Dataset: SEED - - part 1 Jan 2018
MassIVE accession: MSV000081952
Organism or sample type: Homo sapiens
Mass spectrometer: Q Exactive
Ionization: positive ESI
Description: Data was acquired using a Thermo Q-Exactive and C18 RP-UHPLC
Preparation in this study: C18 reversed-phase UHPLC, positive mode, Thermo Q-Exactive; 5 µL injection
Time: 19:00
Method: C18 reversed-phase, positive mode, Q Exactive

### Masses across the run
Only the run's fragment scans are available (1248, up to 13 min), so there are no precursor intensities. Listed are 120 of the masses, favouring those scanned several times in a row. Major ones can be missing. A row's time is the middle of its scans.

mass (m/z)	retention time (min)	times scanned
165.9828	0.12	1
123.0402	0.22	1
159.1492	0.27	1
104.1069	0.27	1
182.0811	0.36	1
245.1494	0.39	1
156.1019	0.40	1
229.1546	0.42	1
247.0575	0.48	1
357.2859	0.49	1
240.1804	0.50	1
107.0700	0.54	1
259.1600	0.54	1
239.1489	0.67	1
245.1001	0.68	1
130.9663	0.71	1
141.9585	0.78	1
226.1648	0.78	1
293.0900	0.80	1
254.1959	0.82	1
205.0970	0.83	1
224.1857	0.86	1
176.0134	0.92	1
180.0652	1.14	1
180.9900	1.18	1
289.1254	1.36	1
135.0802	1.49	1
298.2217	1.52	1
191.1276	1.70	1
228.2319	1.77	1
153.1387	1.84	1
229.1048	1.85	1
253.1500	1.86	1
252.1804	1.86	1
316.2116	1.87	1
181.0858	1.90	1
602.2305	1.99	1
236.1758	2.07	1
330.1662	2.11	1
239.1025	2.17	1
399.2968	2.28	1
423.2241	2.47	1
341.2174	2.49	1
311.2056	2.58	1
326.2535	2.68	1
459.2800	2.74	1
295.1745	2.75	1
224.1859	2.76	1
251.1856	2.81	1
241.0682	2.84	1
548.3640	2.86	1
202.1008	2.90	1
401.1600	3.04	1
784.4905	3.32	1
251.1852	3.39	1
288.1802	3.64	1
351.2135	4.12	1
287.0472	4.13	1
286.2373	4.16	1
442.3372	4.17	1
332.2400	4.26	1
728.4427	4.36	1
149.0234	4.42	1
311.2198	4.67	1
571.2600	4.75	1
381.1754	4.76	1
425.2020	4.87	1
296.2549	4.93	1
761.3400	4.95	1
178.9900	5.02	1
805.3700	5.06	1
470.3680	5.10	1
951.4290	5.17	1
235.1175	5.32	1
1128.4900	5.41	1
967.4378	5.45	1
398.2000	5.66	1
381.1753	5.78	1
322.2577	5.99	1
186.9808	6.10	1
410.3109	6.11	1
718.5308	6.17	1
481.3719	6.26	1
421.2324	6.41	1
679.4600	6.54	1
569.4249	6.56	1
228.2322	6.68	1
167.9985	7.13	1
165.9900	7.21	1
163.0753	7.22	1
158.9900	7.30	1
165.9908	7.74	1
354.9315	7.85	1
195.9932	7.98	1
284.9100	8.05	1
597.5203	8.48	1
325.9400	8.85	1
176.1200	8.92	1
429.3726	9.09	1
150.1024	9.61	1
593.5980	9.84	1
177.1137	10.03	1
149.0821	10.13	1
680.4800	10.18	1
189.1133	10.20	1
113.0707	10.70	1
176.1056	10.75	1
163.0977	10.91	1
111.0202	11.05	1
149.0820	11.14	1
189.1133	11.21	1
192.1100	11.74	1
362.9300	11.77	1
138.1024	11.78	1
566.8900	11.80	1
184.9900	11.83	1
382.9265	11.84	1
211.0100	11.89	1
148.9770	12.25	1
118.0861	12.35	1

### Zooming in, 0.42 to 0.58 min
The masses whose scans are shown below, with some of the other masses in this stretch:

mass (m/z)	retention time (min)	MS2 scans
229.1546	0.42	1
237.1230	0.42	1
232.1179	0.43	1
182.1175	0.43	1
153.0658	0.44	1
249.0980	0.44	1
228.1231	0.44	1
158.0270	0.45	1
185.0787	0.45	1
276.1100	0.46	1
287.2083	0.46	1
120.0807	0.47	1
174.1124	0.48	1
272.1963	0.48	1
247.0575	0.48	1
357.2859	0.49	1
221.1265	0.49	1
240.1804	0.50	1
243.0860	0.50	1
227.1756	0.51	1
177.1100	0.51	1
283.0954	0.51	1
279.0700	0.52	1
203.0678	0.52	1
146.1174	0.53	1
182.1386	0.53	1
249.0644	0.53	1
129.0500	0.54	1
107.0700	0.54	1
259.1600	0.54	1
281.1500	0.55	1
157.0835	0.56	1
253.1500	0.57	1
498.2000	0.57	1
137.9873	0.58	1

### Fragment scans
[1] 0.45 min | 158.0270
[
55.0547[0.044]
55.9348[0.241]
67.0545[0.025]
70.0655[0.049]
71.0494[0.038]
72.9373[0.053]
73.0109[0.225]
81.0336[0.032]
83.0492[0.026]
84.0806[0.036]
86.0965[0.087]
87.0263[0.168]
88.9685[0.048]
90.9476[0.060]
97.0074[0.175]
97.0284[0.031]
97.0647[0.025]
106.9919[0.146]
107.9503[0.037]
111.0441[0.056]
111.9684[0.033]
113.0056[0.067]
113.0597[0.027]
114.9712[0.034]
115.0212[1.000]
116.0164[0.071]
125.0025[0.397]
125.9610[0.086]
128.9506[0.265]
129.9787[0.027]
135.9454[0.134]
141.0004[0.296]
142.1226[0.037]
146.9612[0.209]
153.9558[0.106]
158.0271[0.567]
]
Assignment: Composition C6H8NO2S+; not identified further.
Peak formulas, by exact mass:
158.0271 = precursor
141.0004 = C6H5O2S+
116.0164 = C4H6NOS+
115.0212 = C5H7OS+
113.0056 = C5H5OS+
111.0441 = C6H7O2+
88.9685 = C2HO2S+
87.0263 = C4H7S+
73.0109 = C3H5S+
70.0655 = C4H8N+
55.0547 = C4H7+

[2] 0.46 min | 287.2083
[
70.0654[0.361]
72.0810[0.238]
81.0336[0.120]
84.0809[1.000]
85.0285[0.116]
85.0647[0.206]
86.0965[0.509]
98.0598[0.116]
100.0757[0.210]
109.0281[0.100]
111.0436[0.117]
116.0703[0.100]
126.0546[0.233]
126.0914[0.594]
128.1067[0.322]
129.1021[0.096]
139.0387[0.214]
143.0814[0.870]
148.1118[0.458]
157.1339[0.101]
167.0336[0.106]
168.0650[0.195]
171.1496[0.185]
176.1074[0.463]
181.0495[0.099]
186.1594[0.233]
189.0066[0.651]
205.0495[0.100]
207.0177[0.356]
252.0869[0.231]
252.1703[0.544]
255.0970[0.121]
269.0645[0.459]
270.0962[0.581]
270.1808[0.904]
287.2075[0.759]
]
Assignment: Mass differences fit NH3 to 270.1808, H2O + NH3 to 252.1703. Candidate ion formulas, none certain: C13H27N4O3+ 0.87. Top candidate: [M+H]+ of C13H26N4O3. Assuming C13H27N4O3+: fragment formulas: 270.1808 C13H24N3O3+, 252.1703 C13H22N3O2+, 186.1594 C9H20N3O+, 176.1074 C11H14NO+, 171.1496 C9H19N2O+, 157.1339 C8H17N2O+, 148.1118 C10H14N+, 143.0814 C6H11N2O2+, 139.0387 C7H7O3+, 129.1021 C6H13N2O+, 128.1067 C7H14NO+, 126.0914 C7H12NO+, 126.0546 C6H8NO2+, 116.0703 C5H10NO2+, 111.0436 C6H7O2+, 109.0281 C6H5O2+, 100.0757 C5H10NO+, 98.0598 C5H8NO+, 86.0965 C5H12N+, 85.0647 C5H9O+, 85.0285 C4H5O2+, 84.0809 C5H10N+, 81.0336 C5H5O+, 72.0810 C4H10N+, 70.0654 C4H8N+.

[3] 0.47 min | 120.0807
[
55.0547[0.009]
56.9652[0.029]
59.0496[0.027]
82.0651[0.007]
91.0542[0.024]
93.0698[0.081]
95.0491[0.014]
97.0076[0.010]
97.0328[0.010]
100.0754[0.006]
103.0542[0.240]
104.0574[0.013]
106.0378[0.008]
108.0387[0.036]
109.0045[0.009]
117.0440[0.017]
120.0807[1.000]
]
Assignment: Composition C8H10N+; not identified further.
Peak formulas, by exact mass:
120.0807 = precursor
103.0542 = C8H7+
93.0698 = C7H9+
91.0542 = C7H7+

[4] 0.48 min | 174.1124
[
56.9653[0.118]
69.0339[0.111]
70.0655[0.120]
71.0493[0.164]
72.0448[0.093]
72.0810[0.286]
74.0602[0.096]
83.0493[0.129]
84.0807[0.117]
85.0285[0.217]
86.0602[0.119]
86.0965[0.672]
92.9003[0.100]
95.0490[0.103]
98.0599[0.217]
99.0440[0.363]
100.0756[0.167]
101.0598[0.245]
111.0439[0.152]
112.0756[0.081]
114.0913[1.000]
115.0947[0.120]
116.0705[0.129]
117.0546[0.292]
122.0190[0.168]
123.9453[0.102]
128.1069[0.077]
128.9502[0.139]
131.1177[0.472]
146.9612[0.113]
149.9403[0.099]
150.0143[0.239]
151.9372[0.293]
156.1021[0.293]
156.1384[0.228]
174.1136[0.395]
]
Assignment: Composition C8H16NO3+; not identified further.
Peak formulas, by exact mass:
174.1136 = precursor
156.1021 = C8H14NO2+
128.1069 = C7H14NO+
117.0546 = C5H9O3+
116.0705 = C5H10NO2+
114.0913 = C6H12NO+
112.0756 = C6H10NO+
111.0439 = C6H7O2+
101.0598 = C5H9O2+
100.0756 = C5H10NO+
99.0440 = C5H7O2+
98.0599 = C5H8NO+
95.0490 = C6H7O+
86.0965 = C5H12N+
86.0602 = C4H8NO+
85.0285 = C4H5O2+
84.0807 = C5H10N+
83.0493 = C5H7O+
74.0602 = C3H8NO+
72.0810 = C4H10N+
72.0448 = C3H6NO+
71.0493 = C4H7O+
70.0655 = C4H8N+
69.0339 = C4H5O+

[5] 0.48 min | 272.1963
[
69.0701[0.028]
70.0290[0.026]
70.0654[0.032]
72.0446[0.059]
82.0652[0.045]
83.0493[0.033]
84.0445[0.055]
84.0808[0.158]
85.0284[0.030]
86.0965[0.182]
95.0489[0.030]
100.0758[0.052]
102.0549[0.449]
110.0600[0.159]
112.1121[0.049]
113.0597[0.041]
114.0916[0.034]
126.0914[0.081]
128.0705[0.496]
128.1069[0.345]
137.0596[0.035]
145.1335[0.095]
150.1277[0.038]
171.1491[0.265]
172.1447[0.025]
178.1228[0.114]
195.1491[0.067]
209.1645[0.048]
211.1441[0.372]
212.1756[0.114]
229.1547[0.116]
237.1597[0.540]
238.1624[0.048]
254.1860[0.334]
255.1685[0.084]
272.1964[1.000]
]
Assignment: Likely formula C13H25N3O3 ([M+H]+, ion C13H26N3O3+).
Peak formulas, by exact mass:
272.1964 = precursor
254.1860 = C13H24N3O2+
237.1597 = C13H21N2O2+
229.1547 = C11H21N2O3+
212.1756 = C11H22N3O+
211.1441 = C11H19N2O2+
209.1645 = C12H21N2O+
195.1491 = C11H19N2O+
178.1228 = C11H16NO+
172.1447 = C8H18N3O+
171.1491 = C9H19N2O+
150.1277 = C10H16N+
145.1335 = C7H17N2O+
137.0596 = C8H9O2+
128.1069 = C7H14NO+
128.0705 = C6H10NO2+
126.0914 = C7H12NO+
114.0916 = C6H12NO+
113.0597 = C6H9O2+
112.1121 = C7H14N+
110.0600 = C6H8NO+
102.0549 = C4H8NO2+
100.0758 = C5H10NO+
95.0489 = C6H7O+
86.0965 = C5H12N+
85.0284 = C4H5O2+
84.0808 = C5H10N+
84.0445 = C4H6NO+
83.0493 = C5H7O+
82.0652 = C5H8N+
72.0446 = C3H6NO+
70.0654 = C4H8N+
70.0290 = C3H4NO+
69.0701 = C5H9+

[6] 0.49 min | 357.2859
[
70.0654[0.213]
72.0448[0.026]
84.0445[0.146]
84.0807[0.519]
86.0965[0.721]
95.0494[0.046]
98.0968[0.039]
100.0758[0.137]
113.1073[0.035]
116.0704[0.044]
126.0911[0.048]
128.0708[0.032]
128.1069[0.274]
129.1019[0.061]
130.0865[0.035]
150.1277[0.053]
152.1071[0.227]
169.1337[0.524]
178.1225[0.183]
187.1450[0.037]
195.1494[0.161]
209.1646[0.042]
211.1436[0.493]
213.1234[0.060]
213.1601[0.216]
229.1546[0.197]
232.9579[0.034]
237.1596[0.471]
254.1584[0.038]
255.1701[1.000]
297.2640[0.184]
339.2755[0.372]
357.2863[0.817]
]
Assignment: Likely formula C18H36N4O3 ([M+H]+, ion C18H37N4O3+).
Peak formulas, by exact mass:
357.2863 = precursor
339.2755 = C18H35N4O2+
297.2640 = C16H33N4O+
255.1701 = C13H23N2O3+
229.1546 = C11H21N2O3+
213.1601 = C11H21N2O2+
213.1234 = C10H17N2O3+
211.1436 = C11H19N2O2+
209.1646 = C12H21N2O+
195.1494 = C11H19N2O+
178.1225 = C11H16NO+
169.1337 = C9H17N2O+
152.1071 = C9H14NO+
150.1277 = C10H16N+
129.1019 = C6H13N2O+
128.1069 = C7H14NO+
126.0911 = C7H12NO+
116.0704 = C5H10NO2+
100.0758 = C5H10NO+
95.0494 = C6H7O+
86.0965 = C5H12N+
84.0807 = C5H10N+
84.0445 = C4H6NO+
70.0654 = C4H8N+

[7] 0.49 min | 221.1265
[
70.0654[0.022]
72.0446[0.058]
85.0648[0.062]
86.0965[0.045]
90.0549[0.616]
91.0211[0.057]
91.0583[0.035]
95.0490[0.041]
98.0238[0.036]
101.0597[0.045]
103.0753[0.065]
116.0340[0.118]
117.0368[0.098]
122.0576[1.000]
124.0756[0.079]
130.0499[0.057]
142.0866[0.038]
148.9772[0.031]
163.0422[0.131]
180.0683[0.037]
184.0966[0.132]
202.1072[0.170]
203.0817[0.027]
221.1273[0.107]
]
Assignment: Ion formula probably C10H18N2NaO2+. This ion alone may not settle the call.
Peak formulas, by exact mass:
221.1273 = precursor
124.0756 = C7H10NO+
122.0576 = C5H9NNaO+
103.0753 = C5H11O2+
101.0597 = C5H9O2+
95.0490 = C6H7O+
90.0549 = C3H8NO2+
86.0965 = C5H12N+
85.0648 = C5H9O+
72.0446 = C3H6NO+

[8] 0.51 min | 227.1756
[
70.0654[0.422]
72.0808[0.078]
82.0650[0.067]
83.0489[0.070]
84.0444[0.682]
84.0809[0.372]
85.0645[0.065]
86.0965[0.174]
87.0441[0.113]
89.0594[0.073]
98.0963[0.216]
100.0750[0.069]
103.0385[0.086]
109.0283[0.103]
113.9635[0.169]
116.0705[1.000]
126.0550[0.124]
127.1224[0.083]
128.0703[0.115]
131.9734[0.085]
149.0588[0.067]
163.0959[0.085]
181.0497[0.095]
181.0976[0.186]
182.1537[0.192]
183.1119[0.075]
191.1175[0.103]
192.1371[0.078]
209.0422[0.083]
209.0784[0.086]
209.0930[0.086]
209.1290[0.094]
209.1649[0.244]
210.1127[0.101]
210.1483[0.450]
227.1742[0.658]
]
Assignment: Ion formula probably C12H23N2O2+.
Peak formulas, by exact mass:
227.1742 = precursor
210.1483 = C12H20NO2+
209.1649 = C12H21N2O+
182.1537 = C11H20NO+
128.0703 = C6H10NO2+
127.1224 = C7H15N2+
126.0550 = C6H8NO2+
116.0705 = C5H10NO2+
109.0283 = C6H5O2+
100.0750 = C5H10NO+
98.0963 = C6H12N+
87.0441 = C4H7O2+
86.0965 = C5H12N+
85.0645 = C5H9O+
84.0809 = C5H10N+
84.0444 = C4H6NO+
83.0489 = C5H7O+
82.0650 = C5H8N+
72.0808 = C4H10N+
70.0654 = C4H8N+

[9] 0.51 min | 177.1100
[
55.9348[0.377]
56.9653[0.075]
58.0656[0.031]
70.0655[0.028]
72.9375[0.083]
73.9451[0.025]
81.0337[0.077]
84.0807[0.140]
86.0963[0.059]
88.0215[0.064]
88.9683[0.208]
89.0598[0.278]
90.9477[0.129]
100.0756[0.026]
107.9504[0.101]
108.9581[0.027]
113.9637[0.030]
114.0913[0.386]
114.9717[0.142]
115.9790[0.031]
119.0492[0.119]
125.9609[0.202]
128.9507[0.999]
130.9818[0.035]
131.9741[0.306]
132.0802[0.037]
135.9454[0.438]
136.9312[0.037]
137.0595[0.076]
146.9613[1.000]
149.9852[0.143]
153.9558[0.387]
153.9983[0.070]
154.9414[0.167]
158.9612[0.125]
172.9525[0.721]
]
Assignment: Low-mass fragments fit 86.0963 C5H12N+, 84.0807 C5H10N+.

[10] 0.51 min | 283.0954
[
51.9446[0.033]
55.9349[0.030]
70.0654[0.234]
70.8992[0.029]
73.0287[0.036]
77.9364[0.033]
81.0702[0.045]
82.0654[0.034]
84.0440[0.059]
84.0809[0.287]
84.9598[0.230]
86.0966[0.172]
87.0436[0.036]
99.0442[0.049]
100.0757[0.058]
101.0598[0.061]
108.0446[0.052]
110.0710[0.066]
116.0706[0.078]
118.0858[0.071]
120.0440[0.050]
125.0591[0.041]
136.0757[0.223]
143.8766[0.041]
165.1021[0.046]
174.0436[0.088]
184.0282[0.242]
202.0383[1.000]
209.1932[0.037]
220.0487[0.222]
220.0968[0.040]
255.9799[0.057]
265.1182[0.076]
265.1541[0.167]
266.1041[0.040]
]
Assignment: Reads as calcium adduct ion (CaC11H19N2O4+). A better scan would help confirm this.

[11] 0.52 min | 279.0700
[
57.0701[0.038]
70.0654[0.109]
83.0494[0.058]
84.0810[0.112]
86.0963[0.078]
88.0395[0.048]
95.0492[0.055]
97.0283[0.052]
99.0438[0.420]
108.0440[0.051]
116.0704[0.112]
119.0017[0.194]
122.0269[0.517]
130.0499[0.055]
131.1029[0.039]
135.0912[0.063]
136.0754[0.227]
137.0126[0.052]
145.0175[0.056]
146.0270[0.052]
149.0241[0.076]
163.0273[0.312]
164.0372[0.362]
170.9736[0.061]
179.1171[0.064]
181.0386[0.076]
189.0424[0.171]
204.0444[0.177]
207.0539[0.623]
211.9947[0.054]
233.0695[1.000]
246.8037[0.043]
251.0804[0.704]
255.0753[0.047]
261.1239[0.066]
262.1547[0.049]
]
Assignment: Low-mass fragments fit 130.0499 C5H8NO3+, 116.0704 C5H10NO2+, 95.0492 C6H7O+, 83.0494 C5H7O+, 70.0654 C4H8N+.

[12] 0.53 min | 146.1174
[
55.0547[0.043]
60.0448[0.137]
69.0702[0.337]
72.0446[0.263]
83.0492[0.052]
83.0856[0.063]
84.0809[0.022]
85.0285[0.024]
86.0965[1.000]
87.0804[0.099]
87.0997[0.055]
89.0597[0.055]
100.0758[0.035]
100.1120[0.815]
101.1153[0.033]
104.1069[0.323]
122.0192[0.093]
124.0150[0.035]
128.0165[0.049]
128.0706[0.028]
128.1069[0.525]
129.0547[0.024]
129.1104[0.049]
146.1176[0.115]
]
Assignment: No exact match. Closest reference: N-acetyl-l-leucine, CC(=O)NC(CC(C)C)C(=O)O ([M+H]+ 174.1125), shifted by -27.9949 (-CO). Formula C7H15NO2, [M+H]+. Treat the relationship as a lead only.
Peak formulas, by exact mass:
146.1176 = precursor
128.1069 = C7H14NO+
104.1069 = C5H14NO+
100.1120 = C6H14N+
86.0965 = C5H12N+

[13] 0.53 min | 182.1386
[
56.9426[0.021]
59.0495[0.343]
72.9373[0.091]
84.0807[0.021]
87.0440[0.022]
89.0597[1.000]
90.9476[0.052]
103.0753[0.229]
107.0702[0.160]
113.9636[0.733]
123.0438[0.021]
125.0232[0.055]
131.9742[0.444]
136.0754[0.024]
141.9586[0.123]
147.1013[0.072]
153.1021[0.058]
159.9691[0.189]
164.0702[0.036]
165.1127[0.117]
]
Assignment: Likely formula C7H16O4 ([M+NH4]+, ion C7H20NO4+). Likely class: Organooxygen compounds.
Peak formulas, by exact mass:
165.1127 = C7H17O4+
147.1013 = C7H15O3+
107.0702 = C4H11O3+
103.0753 = C5H11O2+
89.0597 = C4H9O2+
59.0495 = C3H7O+
Possible structures for C7H16O4 [M+NH4]+ (probability):
Triethylene glycol monomethyl ether, COCCOCCOCCO, p=28%
1-[2-(2-hydroxyethoxy)ethoxy]propan-2-ol, CC(O)COCCOCCO, p=13%
3-[2-(2-hydroxyethoxy)ethoxy]propan-1-ol, OCCCOCCOCCO, p=7%
2-[2-(2-hydroxyethoxy)ethoxy]propan-1-ol, CC(CO)OCCOCCO (in silico), p=3%
not listed, p=49%

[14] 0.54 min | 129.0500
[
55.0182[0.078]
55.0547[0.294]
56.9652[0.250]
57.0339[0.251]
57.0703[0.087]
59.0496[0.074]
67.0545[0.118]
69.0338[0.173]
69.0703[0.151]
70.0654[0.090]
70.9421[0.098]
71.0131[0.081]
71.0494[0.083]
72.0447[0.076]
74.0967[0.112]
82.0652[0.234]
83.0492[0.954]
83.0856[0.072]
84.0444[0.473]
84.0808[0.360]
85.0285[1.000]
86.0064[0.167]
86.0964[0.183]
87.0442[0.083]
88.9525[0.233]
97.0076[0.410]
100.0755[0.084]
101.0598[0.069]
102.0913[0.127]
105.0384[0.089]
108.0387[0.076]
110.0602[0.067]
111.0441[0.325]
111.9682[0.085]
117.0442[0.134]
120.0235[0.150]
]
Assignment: Low-mass fragments fit 82.0652 C5H8N+, 70.0654 C4H8N+, 69.0703 C5H9+, 67.0545 C5H7+, 55.0547 C4H7+.

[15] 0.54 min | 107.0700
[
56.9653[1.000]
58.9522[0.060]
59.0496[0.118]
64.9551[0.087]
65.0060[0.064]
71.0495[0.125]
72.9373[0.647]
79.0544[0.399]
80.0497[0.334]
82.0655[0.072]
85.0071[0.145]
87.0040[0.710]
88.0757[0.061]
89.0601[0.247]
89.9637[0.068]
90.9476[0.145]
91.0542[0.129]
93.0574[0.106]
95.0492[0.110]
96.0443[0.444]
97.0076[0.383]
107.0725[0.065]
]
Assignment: Ion formula probably C4H11O3+. Some main peaks are unassigned, so the spectrum may be mixed.

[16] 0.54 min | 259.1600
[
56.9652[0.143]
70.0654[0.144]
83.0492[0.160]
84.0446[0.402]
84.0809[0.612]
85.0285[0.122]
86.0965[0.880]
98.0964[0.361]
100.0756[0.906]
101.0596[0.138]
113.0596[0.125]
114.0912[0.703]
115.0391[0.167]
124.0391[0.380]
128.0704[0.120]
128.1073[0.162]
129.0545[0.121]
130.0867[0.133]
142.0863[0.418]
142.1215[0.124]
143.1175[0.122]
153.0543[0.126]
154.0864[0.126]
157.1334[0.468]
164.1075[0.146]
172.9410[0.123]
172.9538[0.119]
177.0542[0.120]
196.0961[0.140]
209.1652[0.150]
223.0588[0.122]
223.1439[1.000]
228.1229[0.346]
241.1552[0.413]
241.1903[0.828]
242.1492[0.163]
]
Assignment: Low-mass fragments fit 128.1073 C7H14NO+, 98.0964 C6H12N+, 86.0965 C5H12N+, 84.0809 C5H10N+, 84.0446 C4H6NO+, 70.0654 C4H8N+. Often a marker: 86.0965 (leucine or isoleucine immonium), 84.0809 (lysine or pipecolate immonium), 84.0446 (glutamate or glutamine fragment); isomers are possible.

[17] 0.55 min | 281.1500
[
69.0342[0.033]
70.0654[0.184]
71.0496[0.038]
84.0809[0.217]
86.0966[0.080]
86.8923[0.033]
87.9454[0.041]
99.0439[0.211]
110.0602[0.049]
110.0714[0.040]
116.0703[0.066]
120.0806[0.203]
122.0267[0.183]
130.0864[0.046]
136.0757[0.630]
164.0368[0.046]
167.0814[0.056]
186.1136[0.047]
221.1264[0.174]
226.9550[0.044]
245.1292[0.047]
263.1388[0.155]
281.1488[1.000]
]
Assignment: Likely formula C14H20N2O4 ([M+H]+, ion C14H21N2O4+).
Peak formulas, by exact mass:
281.1488 = precursor
263.1388 = C14H19N2O3+
245.1292 = C14H17N2O2+
167.0814 = C8H11N2O2+
136.0757 = C8H10NO+
130.0864 = C6H12NO2+
120.0806 = C8H10N+
116.0703 = C5H10NO2+
110.0602 = C6H8NO+
99.0439 = C5H7O2+
86.0966 = C5H12N+
84.0809 = C5H10N+
71.0496 = C4H7O+
70.0654 = C4H8N+
69.0342 = C4H5O+

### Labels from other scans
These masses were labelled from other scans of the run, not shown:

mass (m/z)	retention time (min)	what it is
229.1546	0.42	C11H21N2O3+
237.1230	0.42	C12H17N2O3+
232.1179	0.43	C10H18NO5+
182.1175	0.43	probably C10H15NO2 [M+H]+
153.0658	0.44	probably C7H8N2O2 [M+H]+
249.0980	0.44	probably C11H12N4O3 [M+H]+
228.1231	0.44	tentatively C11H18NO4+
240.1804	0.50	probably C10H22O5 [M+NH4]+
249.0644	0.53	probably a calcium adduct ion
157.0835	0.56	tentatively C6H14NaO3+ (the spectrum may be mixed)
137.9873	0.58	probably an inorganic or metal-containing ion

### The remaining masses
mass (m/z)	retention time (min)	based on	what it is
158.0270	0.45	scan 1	C6H8NO2S+
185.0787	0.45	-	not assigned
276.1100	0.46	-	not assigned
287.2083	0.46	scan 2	not assigned
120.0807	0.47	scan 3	C8H10N+
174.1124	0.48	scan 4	C8H16NO3+
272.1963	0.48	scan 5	probably C13H25N3O3 [M+H]+
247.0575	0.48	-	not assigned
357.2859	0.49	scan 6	probably C18H36N4O3 [M+H]+
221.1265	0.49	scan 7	tentatively C10H18N2NaO2+
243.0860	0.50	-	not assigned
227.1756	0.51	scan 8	tentatively C12H23N2O2+
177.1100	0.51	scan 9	not assigned
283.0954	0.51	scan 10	probably a calcium adduct ion
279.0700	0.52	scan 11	not assigned
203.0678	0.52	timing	probably [M+K]+ of the molecule that gives 182.1386 (C7H16O4)
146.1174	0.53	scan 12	probably C7H15NO2 [M+H]+
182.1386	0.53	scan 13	probably C7H16O4 [M+NH4]+
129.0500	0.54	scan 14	not assigned
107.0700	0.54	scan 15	tentatively C4H11O3+ (the spectrum may be mixed)
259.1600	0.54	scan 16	not assigned
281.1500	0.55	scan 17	probably C14H20N2O4 [M+H]+
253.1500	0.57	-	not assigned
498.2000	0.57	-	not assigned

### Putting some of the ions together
- At 0.53 min, 2 masses probably come from one molecule, C7H16O4: 182.1386 [M+NH4]+ and 203.0678 [M+K]+.